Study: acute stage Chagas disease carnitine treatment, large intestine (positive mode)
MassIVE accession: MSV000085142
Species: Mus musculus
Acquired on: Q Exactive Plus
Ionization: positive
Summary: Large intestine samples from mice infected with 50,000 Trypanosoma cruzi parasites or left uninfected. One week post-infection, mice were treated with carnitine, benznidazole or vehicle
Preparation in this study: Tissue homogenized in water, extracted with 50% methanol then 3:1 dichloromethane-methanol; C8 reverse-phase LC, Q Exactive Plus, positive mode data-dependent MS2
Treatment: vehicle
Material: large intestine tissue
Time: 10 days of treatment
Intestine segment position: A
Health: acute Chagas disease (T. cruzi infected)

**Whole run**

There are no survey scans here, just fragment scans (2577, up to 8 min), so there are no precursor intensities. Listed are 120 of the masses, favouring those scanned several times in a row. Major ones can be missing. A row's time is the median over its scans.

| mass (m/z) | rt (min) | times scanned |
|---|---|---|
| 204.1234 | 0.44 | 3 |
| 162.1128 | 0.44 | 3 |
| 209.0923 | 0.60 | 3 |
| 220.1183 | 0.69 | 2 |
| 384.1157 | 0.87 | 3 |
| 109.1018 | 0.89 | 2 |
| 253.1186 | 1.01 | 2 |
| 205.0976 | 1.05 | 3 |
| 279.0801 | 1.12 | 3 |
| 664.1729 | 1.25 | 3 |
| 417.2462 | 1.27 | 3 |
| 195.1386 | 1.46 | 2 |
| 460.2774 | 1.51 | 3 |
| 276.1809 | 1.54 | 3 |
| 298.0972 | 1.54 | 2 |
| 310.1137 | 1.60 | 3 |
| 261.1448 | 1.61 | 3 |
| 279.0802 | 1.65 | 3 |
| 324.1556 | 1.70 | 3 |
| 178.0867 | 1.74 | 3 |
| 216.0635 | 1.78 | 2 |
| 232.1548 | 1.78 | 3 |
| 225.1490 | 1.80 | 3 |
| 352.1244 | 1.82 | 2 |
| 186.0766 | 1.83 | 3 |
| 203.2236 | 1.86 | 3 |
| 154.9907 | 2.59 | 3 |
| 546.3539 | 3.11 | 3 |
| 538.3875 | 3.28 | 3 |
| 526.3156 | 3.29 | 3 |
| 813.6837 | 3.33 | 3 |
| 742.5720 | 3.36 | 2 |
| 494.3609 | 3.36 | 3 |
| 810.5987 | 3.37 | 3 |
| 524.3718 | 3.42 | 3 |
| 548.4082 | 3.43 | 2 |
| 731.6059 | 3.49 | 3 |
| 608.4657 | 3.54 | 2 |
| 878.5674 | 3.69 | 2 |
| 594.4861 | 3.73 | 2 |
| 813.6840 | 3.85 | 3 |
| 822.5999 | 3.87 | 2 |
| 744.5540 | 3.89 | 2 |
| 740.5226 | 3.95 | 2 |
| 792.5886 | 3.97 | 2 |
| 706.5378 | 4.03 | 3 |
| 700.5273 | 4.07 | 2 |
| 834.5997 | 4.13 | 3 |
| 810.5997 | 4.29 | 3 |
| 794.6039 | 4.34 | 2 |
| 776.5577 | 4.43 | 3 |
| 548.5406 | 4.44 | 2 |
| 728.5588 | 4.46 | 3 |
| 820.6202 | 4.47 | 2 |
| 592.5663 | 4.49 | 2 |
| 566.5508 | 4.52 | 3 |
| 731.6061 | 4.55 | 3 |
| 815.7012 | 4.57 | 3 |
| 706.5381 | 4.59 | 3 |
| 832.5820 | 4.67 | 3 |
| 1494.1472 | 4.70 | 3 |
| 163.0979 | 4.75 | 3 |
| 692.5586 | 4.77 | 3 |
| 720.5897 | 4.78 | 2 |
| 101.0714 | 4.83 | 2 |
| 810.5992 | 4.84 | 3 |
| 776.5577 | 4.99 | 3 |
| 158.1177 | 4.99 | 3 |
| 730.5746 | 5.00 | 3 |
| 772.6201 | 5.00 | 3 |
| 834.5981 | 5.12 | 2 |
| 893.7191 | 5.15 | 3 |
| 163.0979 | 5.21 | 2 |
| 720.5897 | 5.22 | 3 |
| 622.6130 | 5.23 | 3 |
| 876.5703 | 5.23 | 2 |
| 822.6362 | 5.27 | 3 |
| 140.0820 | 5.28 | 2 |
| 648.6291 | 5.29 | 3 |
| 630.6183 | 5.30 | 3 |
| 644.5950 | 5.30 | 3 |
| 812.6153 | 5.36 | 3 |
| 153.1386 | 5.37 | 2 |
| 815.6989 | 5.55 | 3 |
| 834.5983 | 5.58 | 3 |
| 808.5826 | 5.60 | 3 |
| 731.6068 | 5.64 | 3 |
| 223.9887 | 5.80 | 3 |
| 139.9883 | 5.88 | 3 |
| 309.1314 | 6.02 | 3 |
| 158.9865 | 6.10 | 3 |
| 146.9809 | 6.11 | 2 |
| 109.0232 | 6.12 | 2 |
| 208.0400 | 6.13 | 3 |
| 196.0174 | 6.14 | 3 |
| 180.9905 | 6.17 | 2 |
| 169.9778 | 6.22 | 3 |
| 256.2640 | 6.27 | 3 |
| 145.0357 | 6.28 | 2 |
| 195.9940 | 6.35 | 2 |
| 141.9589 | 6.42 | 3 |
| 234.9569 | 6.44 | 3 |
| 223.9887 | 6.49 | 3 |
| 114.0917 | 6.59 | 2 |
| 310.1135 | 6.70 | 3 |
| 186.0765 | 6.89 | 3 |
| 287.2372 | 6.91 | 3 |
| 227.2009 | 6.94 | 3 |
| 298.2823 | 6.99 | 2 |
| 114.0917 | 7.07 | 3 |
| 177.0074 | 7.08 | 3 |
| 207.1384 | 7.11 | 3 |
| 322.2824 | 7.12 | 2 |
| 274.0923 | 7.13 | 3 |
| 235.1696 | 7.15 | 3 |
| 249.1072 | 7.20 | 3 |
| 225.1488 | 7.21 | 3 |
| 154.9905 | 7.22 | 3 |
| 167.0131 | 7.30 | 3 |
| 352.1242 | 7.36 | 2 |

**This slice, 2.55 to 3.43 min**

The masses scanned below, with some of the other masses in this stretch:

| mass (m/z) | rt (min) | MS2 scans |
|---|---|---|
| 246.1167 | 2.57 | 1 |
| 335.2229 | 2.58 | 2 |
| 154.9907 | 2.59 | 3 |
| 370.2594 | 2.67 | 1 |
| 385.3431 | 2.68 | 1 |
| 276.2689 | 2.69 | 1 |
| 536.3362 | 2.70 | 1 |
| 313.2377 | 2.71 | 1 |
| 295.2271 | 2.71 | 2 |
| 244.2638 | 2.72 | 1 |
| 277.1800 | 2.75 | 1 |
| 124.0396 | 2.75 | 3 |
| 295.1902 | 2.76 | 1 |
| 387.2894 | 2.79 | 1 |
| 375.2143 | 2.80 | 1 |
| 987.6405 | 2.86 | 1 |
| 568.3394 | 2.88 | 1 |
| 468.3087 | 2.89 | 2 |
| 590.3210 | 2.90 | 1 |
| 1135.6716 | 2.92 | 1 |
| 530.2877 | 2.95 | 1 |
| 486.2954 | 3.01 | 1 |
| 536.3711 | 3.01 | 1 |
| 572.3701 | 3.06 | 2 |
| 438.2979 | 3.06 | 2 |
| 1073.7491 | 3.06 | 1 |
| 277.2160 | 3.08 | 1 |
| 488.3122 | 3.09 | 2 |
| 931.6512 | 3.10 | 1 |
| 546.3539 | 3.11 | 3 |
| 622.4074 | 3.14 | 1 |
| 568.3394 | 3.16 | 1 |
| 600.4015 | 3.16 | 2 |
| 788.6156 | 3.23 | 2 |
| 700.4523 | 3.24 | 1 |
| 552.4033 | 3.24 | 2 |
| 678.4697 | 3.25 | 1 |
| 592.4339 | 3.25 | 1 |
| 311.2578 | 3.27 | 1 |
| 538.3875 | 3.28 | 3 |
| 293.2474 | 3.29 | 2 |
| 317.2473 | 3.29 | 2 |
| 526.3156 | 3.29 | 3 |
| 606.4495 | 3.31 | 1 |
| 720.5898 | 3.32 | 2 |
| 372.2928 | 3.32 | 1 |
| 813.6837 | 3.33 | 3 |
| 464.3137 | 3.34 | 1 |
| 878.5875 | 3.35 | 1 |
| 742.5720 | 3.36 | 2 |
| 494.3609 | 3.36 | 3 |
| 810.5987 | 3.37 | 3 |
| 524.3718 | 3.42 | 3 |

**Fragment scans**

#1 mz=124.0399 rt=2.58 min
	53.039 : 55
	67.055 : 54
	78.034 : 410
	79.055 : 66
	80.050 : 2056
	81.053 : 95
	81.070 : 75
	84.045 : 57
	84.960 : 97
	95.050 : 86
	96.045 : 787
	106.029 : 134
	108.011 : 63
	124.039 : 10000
Ion formula C6H6NO2+; adduct and structure open. Likely class: Pyridines and derivatives.
Peak formulas, by exact mass: 124.039 C6H6NO2+ (precursor) | 106.029 C6H4NO+ loss of H2O | 96.045 C5H6NO+ loss of CO | 80.050 C5H6N+ loss of CO2 | 78.034 C5H4N+ loss of CH2O2

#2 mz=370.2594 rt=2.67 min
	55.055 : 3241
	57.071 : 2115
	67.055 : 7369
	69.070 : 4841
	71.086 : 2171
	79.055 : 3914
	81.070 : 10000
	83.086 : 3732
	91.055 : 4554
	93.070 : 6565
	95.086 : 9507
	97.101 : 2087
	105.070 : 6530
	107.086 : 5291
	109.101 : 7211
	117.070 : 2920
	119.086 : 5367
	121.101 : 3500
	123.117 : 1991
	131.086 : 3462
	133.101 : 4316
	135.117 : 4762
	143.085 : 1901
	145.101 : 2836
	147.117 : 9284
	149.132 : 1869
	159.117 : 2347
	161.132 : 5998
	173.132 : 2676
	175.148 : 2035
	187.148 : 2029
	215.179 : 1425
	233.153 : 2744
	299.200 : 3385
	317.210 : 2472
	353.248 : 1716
Ion formula C20H36NO5+; adduct and structure open.
Peak formulas, by exact mass: 299.200 C20H27O2+ | 187.148 C14H19+ | 175.148 C13H19+ | 173.132 C13H17+ | 161.132 C12H17+ | 159.117 C12H15+ | 149.132 C11H17+ | 147.117 C11H15+ | 145.101 C11H13+ | 143.085 C11H11+ | 135.117 C10H15+ | 133.101 C10H13+ | 131.086 C10H11+ | 123.117 C9H15+ | 121.101 C9H13+ | 119.086 C9H11+ | 117.070 C9H9+ | 109.101 C8H13+ | 107.086 C8H11+ | 105.070 C8H9+ | 97.101 C7H13+ | 95.086 C7H11+ | 93.070 C7H9+ | 91.055 C7H7+ | 83.086 C6H11+ | 81.070 C6H9+ | 79.055 C6H7+ | 71.086 C5H11+ | 69.070 C5H9+ | 67.055 C5H7+ | 57.071 C4H9+ | 55.055 C4H7+

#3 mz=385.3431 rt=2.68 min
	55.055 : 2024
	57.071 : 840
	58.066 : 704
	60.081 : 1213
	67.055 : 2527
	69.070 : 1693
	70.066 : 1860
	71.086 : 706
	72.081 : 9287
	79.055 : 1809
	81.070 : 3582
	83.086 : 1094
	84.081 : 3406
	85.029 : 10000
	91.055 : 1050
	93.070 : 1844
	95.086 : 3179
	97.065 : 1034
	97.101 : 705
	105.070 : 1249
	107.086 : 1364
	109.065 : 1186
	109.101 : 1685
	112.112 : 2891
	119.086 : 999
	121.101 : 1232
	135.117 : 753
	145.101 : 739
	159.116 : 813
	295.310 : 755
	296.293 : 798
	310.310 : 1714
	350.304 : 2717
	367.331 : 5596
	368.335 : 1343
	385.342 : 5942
C22H45N2O3+; most likely C22H44N2O3 as [M+H]+. No structure assigned.
Peak formulas, by exact mass: 385.342 C22H45N2O3+ (precursor) | 367.331 C22H43N2O2+ loss of H2O | 350.304 C22H40NO2+ loss of H2O + NH3 | 310.310 C20H40NO+ loss of C2H5NO2 | 295.310 C19H39N2+ loss of C3H6O3 | 159.116 C12H15+ | 145.101 C11H13+ | 135.117 C10H15+ | 121.101 C9H13+ | 119.086 C9H11+ | 112.112 C7H14N+ | 109.101 C8H13+ | 109.065 C7H9O+ | 107.086 C8H11+ | 105.070 C8H9+ | 97.101 C7H13+ | 97.065 C6H9O+ | 95.086 C7H11+ | 93.070 C7H9+ | 91.055 C7H7+ | 85.029 C4H5O2+ | 84.081 C5H10N+ | 83.086 C6H11+ | 81.070 C6H9+ | 79.055 C6H7+ | 72.081 C4H10N+ | 71.086 C5H11+ | 70.066 C4H8N+ | 69.070 C5H9+ | 67.055 C5H7+ | 60.081 C3H10N+ | 58.066 C3H8N+ | 57.071 C4H9+ | 55.055 C4H7+

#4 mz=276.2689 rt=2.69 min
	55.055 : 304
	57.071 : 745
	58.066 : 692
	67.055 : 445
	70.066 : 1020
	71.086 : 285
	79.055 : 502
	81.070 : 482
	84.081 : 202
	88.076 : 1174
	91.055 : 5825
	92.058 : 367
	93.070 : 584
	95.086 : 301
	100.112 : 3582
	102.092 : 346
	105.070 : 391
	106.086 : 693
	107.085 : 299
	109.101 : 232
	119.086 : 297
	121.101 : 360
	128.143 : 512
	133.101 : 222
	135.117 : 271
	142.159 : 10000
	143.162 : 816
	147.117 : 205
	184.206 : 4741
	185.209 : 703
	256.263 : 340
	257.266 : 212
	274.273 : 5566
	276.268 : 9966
Tentatively Benzyl-tributylammonium, CCCC[N+](CCCC)(CCCC)Cc1ccccc1 (C19H34N, [M]+).
Chance of each structure for C19H34N [M]+: 54% Benzyl-tributylammonium, CCCC[N+](CCCC)(CCCC)Cc1ccccc1 | 46% not listed
Peak formulas, by exact mass: 276.268 C19H34N+ (precursor) | 184.206 C12H26N+ loss of C7H8 | 142.159 C9H20N+ | 128.143 C8H18N+ | 100.112 C6H14N+ | 93.070 C7H9+ | 91.055 C7H7+ | 81.070 C6H9+ | 79.055 C6H7+ | 70.066 C4H8N+ | 67.055 C5H7+ | 58.066 C3H8N+ | 57.071 C4H9+

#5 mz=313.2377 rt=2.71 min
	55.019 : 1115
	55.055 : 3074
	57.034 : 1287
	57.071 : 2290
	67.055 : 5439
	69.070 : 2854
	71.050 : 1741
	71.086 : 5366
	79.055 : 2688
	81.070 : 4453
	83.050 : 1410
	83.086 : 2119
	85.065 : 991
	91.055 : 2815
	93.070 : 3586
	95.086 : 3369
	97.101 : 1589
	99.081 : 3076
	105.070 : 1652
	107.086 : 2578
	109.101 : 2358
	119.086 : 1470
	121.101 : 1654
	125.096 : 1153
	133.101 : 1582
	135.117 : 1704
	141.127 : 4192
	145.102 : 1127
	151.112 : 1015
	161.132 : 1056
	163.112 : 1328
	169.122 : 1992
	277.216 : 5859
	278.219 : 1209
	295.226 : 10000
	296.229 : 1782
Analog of FA 18:3;O; mass difference +18.0106, +H2O. That gives C18H33O4+. Most simply water added: a hydrated form, or a less dehydrated ion of the same compound, position undetermined. The link is tentative.
Peak formulas, by exact mass: 295.226 C18H31O3+ loss of H2O | 277.216 C18H29O2+ loss of 2 H2O | 169.122 C10H17O2+ | 163.112 C11H15O+ | 161.132 C12H17+ | 151.112 C10H15O+ | 145.102 C11H13+ | 141.127 C9H17O+ | 135.117 C10H15+ | 133.101 C10H13+ | 125.096 C8H13O+ | 121.101 C9H13+ | 119.086 C9H11+ | 109.101 C8H13+ | 107.086 C8H11+ | 105.070 C8H9+ | 99.081 C6H11O+ | 97.101 C7H13+ | 95.086 C7H11+ | 93.070 C7H9+ | 91.055 C7H7+ | 85.065 C5H9O+ | 83.086 C6H11+ | 83.050 C5H7O+ | 81.070 C6H9+ | 79.055 C6H7+ | 71.086 C5H11+ | 71.050 C4H7O+ | 69.070 C5H9+ | 67.055 C5H7+ | 57.071 C4H9+ | 57.034 C3H5O+ | 55.055 C4H7+

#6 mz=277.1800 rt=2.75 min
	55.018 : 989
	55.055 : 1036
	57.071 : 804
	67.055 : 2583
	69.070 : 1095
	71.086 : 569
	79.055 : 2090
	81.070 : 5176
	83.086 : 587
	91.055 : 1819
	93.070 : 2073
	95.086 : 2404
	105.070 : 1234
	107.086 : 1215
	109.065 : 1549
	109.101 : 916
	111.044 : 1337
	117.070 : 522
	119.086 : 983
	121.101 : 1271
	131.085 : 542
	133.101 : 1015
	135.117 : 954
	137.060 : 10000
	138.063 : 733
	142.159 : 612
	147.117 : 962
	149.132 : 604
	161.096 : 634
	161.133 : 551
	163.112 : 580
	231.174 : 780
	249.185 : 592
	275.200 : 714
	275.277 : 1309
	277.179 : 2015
Ion formula C17H25O3+; adduct and structure open.
Peak formulas, by exact mass: 277.179 C17H25O3+ (precursor) | 249.185 C16H25O2+ loss of CO | 231.174 C16H23O+ loss of CH2O2 | 163.112 C11H15O+ | 161.133 C12H17+ | 161.096 C11H13O+ | 149.132 C11H17+ | 147.117 C11H15+ | 137.060 C8H9O2+ | 135.117 C10H15+ | 133.101 C10H13+ | 131.085 C10H11+ | 121.101 C9H13+ | 119.086 C9H11+ | 117.070 C9H9+ | 111.044 C6H7O2+ | 109.101 C8H13+ | 109.065 C7H9O+ | 107.086 C8H11+ | 105.070 C8H9+ | 95.086 C7H11+ | 93.070 C7H9+ | 91.055 C7H7+ | 83.086 C6H11+ | 81.070 C6H9+ | 79.055 C6H7+ | 71.086 C5H11+ | 69.070 C5H9+ | 67.055 C5H7+ | 57.071 C4H9+ | 55.055 C4H7+ | 55.018 C3H3O+

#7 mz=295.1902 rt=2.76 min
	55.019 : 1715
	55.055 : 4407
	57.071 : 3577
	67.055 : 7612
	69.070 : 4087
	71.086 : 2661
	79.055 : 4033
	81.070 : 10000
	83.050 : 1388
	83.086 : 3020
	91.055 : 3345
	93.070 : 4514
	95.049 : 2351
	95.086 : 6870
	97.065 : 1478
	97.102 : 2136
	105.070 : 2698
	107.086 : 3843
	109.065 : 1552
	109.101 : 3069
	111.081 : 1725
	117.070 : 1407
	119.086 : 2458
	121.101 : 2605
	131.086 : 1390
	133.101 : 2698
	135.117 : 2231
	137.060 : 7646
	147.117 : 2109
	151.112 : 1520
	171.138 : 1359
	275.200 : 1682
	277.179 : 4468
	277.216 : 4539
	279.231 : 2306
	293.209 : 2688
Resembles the [M+H-H2O]+ spectrum of FA 18:3;O2 (m/z 293.2111); the precursor differs by +O -CH2. That gives C17H27O4+. The scaffold is a hypothesis.
Peak formulas, by exact mass: 277.179 C17H25O3+ loss of H2O | 151.112 C10H15O+ | 147.117 C11H15+ | 137.060 C8H9O2+ | 135.117 C10H15+ | 133.101 C10H13+ | 131.086 C10H11+ | 121.101 C9H13+ | 119.086 C9H11+ | 117.070 C9H9+ | 111.081 C7H11O+ | 109.101 C8H13+ | 109.065 C7H9O+ | 107.086 C8H11+ | 105.070 C8H9+ | 97.102 C7H13+ | 97.065 C6H9O+ | 95.086 C7H11+ | 95.049 C6H7O+ | 93.070 C7H9+ | 91.055 C7H7+ | 83.086 C6H11+ | 83.050 C5H7O+ | 81.070 C6H9+ | 79.055 C6H7+ | 69.070 C5H9+ | 67.055 C5H7+ | 55.055 C4H7+ | 55.019 C3H3O+

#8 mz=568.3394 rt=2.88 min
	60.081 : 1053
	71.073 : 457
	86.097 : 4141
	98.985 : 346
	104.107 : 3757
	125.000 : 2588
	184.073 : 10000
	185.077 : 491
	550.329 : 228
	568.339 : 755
Fragments are those of a lysophosphatidylcholine. Mass fits LPC 22:6, C30H50NO7P, as [M+H]+.
Peak formulas, by exact mass: 568.339 C30H51NO7P+ (precursor) | 184.073 C5H15NO4P+ | 125.000 C2H6O4P+ | 104.107 C5H14NO+ | 86.097 C5H12N+ | 60.081 C3H10N+

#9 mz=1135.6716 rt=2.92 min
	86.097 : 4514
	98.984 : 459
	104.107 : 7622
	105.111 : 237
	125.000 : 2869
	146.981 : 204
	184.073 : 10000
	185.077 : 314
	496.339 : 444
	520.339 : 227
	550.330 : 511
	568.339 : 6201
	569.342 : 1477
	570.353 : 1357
Comes out with scan 8, and together they fit one molecule, C30H50NO7P, as [M+H]+ there and [2M+H]+ here. The ion is then C60H101N2O14P2+.
Peak formulas, by exact mass: 184.073 C5H15NO4P+ | 125.000 C2H6O4P+ | 104.107 C5H14NO+ | 98.984 H4O4P+ | 86.097 C5H12N+

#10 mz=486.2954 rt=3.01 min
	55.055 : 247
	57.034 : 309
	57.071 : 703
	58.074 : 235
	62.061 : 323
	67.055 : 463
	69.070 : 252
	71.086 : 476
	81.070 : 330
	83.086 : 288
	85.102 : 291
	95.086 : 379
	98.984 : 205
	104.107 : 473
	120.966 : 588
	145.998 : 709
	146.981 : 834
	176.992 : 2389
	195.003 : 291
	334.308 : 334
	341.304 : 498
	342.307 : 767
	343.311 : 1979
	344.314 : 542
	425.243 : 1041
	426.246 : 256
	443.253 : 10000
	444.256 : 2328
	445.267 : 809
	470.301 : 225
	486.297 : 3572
Ion formula C23H46NNaO6P+; adduct and structure open.
Peak formulas, by exact mass: 486.297 C23H46NNaO6P+ (precursor) | 443.253 C21H41NaO6P+ loss of C2H5N | 425.243 C21H39NaO5P+ loss of C2H7NO | 176.992 C3H7NaO5P+ | 146.981 C2H5NaO4P+ | 145.998 C2H6NNaO3P+ | 104.107 C5H14NO+ | 71.086 C5H11+ | 67.055 C5H7+ | 57.071 C4H9+

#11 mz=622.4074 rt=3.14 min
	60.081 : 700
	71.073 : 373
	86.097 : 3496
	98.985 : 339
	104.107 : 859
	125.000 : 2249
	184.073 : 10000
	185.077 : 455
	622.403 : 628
C31H61NO9P+; most likely C31H61NO9P as [M]+. No structure assigned. Likely class: Glycerophospholipids.
Peak formulas, by exact mass: 622.403 C31H61NO9P+ (precursor) | 184.073 C5H15NO4P+ | 125.000 C2H6O4P+ | 104.107 C5H14NO+ | 86.097 C5H12N+ | 60.081 C3H10N+

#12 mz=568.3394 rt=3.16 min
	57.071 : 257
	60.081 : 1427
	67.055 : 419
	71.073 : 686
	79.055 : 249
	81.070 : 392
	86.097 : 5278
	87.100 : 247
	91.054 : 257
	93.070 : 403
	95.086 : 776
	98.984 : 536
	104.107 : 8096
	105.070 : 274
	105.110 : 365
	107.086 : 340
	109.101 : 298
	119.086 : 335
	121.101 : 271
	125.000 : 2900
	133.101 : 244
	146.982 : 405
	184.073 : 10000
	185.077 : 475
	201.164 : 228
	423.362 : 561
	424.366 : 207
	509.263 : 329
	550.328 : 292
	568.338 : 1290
Tentatively the lipid LPC 22:6 (C30H50NO7P, [M+H]+).
Peak formulas, by exact mass: 568.338 C30H51NO7P+ (precursor) | 184.073 C5H15NO4P+ | 125.000 C2H6O4P+ | 104.107 C5H14NO+ | 98.984 H4O4P+ | 95.086 C7H11+ | 93.070 C7H9+ | 86.097 C5H12N+ | 67.055 C5H7+ | 60.081 C3H10N+

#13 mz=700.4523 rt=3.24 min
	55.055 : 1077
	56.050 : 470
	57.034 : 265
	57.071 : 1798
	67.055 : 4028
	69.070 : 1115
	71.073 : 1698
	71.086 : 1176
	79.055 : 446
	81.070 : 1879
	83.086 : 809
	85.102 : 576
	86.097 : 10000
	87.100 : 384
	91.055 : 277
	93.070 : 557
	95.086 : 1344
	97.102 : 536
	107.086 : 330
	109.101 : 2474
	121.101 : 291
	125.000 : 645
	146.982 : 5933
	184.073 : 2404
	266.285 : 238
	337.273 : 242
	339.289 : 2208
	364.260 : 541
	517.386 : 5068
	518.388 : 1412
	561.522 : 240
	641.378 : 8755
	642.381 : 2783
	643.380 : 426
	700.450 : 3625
Probably PC 27:1;O, C35H68NO9P, as [M+Na]+.
Peak formulas, by exact mass: 700.450 C35H68NNaO9P+ (precursor) | 641.378 C32H59NaO9P+ loss of C3H9N | 517.386 C30H54NaO5+ | 146.982 C2H5NaO4P+ | 109.101 C8H13+ | 97.102 C7H13+ | 95.086 C7H11+ | 93.070 C7H9+ | 86.097 C5H12N+ | 85.102 C6H13+ | 83.086 C6H11+ | 81.070 C6H9+ | 79.055 C6H7+ | 71.086 C5H11+ | 69.070 C5H9+ | 67.055 C5H7+ | 57.071 C4H9+ | 56.050 C3H6N+ | 55.055 C4H7+

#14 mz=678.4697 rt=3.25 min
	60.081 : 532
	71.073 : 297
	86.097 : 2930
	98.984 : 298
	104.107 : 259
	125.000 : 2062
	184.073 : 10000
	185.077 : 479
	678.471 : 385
Appears at about the same time as scan 13, and the two masses fit one molecule, C35H68NO9P, as [M+Na]+ there and [M+H]+ here. That would make the ion C35H69NO9P+.
Peak formulas, by exact mass: 678.471 C35H69NO9P+ (precursor) | 184.073 C5H15NO4P+ | 125.000 C2H6O4P+ | 86.097 C5H12N+ | 60.081 C3H10N+

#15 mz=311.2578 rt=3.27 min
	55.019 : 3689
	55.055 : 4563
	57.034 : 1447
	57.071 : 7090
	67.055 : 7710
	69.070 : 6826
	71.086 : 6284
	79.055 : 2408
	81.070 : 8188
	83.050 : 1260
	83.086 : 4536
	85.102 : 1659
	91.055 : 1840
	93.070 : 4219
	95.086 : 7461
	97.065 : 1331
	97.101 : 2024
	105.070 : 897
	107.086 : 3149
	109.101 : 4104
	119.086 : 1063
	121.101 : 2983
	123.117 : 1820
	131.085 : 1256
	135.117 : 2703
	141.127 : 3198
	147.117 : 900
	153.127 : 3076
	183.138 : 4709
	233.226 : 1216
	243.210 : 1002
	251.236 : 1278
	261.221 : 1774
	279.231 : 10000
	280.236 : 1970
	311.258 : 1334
Ion formula C19H35O3+; adduct and structure open.
Peak formulas, by exact mass: 311.258 C19H35O3+ (precursor) | 279.231 C18H31O2+ loss of CH4O | 261.221 C18H29O+ | 243.210 C18H27+ | 233.226 C17H29+ loss of C2H6O3 | 183.138 C11H19O2+ | 153.127 C10H17O+ | 147.117 C11H15+ | 141.127 C9H17O+ | 135.117 C10H15+ | 131.085 C10H11+ | 123.117 C9H15+ | 121.101 C9H13+ | 119.086 C9H11+ | 109.101 C8H13+ | 107.086 C8H11+ | 105.070 C8H9+ | 97.101 C7H13+ | 97.065 C6H9O+ | 95.086 C7H11+ | 93.070 C7H9+ | 91.055 C7H7+ | 85.102 C6H13+ | 83.086 C6H11+ | 83.050 C5H7O+ | 81.070 C6H9+ | 79.055 C6H7+ | 71.086 C5H11+ | 69.070 C5H9+ | 67.055 C5H7+ | 57.071 C4H9+ | 57.034 C3H5O+ | 55.055 C4H7+ | 55.019 C3H3O+

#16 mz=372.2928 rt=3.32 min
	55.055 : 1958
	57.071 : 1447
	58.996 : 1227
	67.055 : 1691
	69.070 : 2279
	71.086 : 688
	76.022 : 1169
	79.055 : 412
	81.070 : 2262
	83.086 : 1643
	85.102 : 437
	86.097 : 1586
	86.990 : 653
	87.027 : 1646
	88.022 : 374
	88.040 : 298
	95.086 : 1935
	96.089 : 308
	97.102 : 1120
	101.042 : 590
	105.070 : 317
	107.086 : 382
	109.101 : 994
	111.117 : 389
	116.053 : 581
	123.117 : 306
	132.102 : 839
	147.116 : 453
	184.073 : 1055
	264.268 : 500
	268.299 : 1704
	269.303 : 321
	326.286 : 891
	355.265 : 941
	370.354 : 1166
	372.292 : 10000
Best formula C21H41NO2S as [M+H]+; not identified further.
Peak formulas, by exact mass: 372.292 C21H42NO2S+ (precursor) | 268.299 C18H38N+ | 264.268 C18H34N+ | 147.116 C11H15+ | 132.102 C6H14NO2+ | 123.117 C9H15+ | 116.053 C5H10NS+ | 111.117 C8H15+ | 109.101 C8H13+ | 107.086 C8H11+ | 105.070 C8H9+ | 101.042 C5H9S+ | 97.102 C7H13+ | 95.086 C7H11+ | 88.040 C3H6NO2+ | 88.022 C3H6NS+ | 87.027 C4H7S+ | 86.990 C3H3OS+ | 86.097 C5H12N+ | 85.102 C6H13+ | 83.086 C6H11+ | 81.070 C6H9+ | 79.055 C6H7+ | 76.022 C2H6NS+ | 71.086 C5H11+ | 69.070 C5H9+ | 67.055 C5H7+ | 58.996 C2H3S+ | 57.071 C4H9+ | 55.055 C4H7+

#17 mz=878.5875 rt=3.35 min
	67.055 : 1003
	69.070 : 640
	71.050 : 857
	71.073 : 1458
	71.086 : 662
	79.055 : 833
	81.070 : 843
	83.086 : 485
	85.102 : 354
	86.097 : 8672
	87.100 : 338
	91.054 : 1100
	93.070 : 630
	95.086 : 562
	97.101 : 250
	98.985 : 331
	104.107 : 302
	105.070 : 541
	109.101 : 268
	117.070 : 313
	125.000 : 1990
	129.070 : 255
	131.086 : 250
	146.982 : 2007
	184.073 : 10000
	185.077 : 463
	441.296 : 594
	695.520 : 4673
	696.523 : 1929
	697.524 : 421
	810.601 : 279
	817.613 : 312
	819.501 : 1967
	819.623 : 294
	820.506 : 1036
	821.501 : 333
Ion formula C47H86NNaO10P+; adduct and structure open. This ion alone may not settle the call.
Peak formulas, by exact mass: 146.982 C2H5NaO4P+ | 105.070 C8H9+ | 95.086 C7H11+ | 93.070 C7H9+ | 91.054 C7H7+ | 86.097 C5H12N+ | 83.086 C6H11+ | 81.070 C6H9+ | 79.055 C6H7+ | 71.086 C5H11+ | 71.050 C4H7O+ | 69.070 C5H9+ | 67.055 C5H7+

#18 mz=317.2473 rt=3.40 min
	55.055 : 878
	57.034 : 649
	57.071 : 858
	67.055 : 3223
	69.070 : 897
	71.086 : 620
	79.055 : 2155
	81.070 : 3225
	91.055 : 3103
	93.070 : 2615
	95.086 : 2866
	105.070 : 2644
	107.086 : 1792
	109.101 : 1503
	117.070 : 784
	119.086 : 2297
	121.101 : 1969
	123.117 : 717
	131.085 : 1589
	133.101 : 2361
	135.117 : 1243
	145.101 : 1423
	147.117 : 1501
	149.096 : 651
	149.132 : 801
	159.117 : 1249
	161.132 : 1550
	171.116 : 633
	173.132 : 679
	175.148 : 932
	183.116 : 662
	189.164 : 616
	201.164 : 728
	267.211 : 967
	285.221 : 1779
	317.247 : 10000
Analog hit: FA 20:4;O | [M+H-H2O]+ | delta +14.0157 | +CH2. That gives C21H33O2+. Likely change: one more CH2 (methylated form or homolog). The link is tentative.
Peak formulas, by exact mass: 317.247 C21H33O2+ (precursor) | 285.221 C20H29O+ loss of CH4O | 201.164 C15H21+ | 189.164 C14H21+ | 175.148 C13H19+ | 173.132 C13H17+ | 161.132 C12H17+ | 159.117 C12H15+ | 149.132 C11H17+ | 149.096 C10H13O+ | 147.117 C11H15+ | 145.101 C11H13+ | 135.117 C10H15+ | 133.101 C10H13+ | 131.085 C10H11+ | 123.117 C9H15+ | 121.101 C9H13+ | 119.086 C9H11+ | 117.070 C9H9+ | 109.101 C8H13+ | 107.086 C8H11+ | 105.070 C8H9+ | 95.086 C7H11+ | 93.070 C7H9+ | 91.055 C7H7+ | 81.070 C6H9+ | 79.055 C6H7+ | 71.086 C5H11+ | 69.070 C5H9+ | 67.055 C5H7+ | 57.071 C4H9+ | 55.055 C4H7+

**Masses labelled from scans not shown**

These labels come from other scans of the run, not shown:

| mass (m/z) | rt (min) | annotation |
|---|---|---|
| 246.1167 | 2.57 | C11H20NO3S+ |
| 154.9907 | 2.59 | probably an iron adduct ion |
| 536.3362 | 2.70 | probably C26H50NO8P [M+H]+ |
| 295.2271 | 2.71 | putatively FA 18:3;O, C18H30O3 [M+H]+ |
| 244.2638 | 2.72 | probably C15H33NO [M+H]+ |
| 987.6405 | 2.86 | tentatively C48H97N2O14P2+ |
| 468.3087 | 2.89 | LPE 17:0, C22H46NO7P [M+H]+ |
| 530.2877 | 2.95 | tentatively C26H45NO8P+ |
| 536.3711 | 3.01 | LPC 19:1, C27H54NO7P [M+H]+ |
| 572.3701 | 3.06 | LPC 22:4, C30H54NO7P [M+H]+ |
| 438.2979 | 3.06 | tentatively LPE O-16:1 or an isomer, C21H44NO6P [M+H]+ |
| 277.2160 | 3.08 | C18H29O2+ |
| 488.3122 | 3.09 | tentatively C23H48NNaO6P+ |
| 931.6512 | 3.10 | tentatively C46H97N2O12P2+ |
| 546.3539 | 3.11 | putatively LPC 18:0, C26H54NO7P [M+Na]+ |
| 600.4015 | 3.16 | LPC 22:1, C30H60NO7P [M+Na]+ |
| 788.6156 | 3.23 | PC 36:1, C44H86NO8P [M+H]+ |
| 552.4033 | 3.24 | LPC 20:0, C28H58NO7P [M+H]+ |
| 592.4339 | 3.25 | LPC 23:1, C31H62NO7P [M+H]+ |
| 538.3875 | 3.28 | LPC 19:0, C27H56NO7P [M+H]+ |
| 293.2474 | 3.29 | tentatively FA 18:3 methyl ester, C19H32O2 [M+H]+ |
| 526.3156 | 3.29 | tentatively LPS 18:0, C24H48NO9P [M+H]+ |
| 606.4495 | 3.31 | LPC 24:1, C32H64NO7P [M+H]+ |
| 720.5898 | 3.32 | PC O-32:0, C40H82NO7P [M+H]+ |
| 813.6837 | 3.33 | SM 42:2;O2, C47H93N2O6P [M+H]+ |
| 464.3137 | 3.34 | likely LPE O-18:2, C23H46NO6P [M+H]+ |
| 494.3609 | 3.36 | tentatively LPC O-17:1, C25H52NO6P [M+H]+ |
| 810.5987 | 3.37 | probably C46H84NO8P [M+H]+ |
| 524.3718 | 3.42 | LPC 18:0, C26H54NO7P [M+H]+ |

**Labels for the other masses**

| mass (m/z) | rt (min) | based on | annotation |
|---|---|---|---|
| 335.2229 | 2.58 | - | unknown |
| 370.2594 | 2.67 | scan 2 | C20H36NO5+ |
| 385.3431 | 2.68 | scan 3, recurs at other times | probably C22H44N2O3 [M+H]+ (perhaps background, or a peak's tail) |
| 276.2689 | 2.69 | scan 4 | tentatively Benzyl-tributylammonium, C19H34N [M]+, usually a lab contaminant |
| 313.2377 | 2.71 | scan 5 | C18H33O4+ |
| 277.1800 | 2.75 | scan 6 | C17H25O3+ |
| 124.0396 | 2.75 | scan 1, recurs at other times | C6H6NO2+ (perhaps background, or a peak's tail) |
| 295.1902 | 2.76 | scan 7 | C17H27O4+ |
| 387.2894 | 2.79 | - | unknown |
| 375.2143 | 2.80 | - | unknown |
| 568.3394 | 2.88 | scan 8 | LPC 22:6, C30H50NO7P [M+H]+ |
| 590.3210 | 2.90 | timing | probably [M+Na]+ of the molecule that gives 568.3394 (LPC 22:6) |
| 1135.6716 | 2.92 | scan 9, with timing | probably [2M+H]+ of the molecule that gives 568.3394 (LPC 22:6) |
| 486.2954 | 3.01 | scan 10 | C23H46NNaO6P+ |
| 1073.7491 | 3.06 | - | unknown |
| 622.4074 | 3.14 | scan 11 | probably C31H61NO9P [M]+ |
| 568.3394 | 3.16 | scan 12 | tentatively LPC 22:6, C30H50NO7P [M+H]+ |
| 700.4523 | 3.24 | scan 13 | likely PC 27:1;O, C35H68NO9P [M+Na]+ |
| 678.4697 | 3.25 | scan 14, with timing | probably [M+H]+ of the molecule that gives 700.4523 (likely PC 27:1;O) |
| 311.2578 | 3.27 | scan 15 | C19H35O3+ |
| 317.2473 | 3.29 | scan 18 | C21H33O2+ |
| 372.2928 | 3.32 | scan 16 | probably C21H41NO2S [M+H]+ |
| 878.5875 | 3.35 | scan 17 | probably C47H86NNaO10P+ |
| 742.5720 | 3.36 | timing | probably [M+Na]+ of the molecule that gives 720.5898 (PC O-32:0) |

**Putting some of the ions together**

- At 2.88 min, 3 masses probably come from one molecule, LPC 22:6 (C30H50NO7P): 568.3394 [M+H]+, 590.3210 [M+Na]+ and 1135.6716 [2M+H]+.
- At 3.24 min, 2 masses probably come from one molecule, likely PC 27:1;O (C35H68NO9P): 700.4523 [M+Na]+ and 678.4697 [M+H]+.
- At 3.32 min, 2 masses probably come from one molecule, PC O-32:0 (C40H82NO7P): 720.5898 [M+H]+ and 742.5720 [M+Na]+.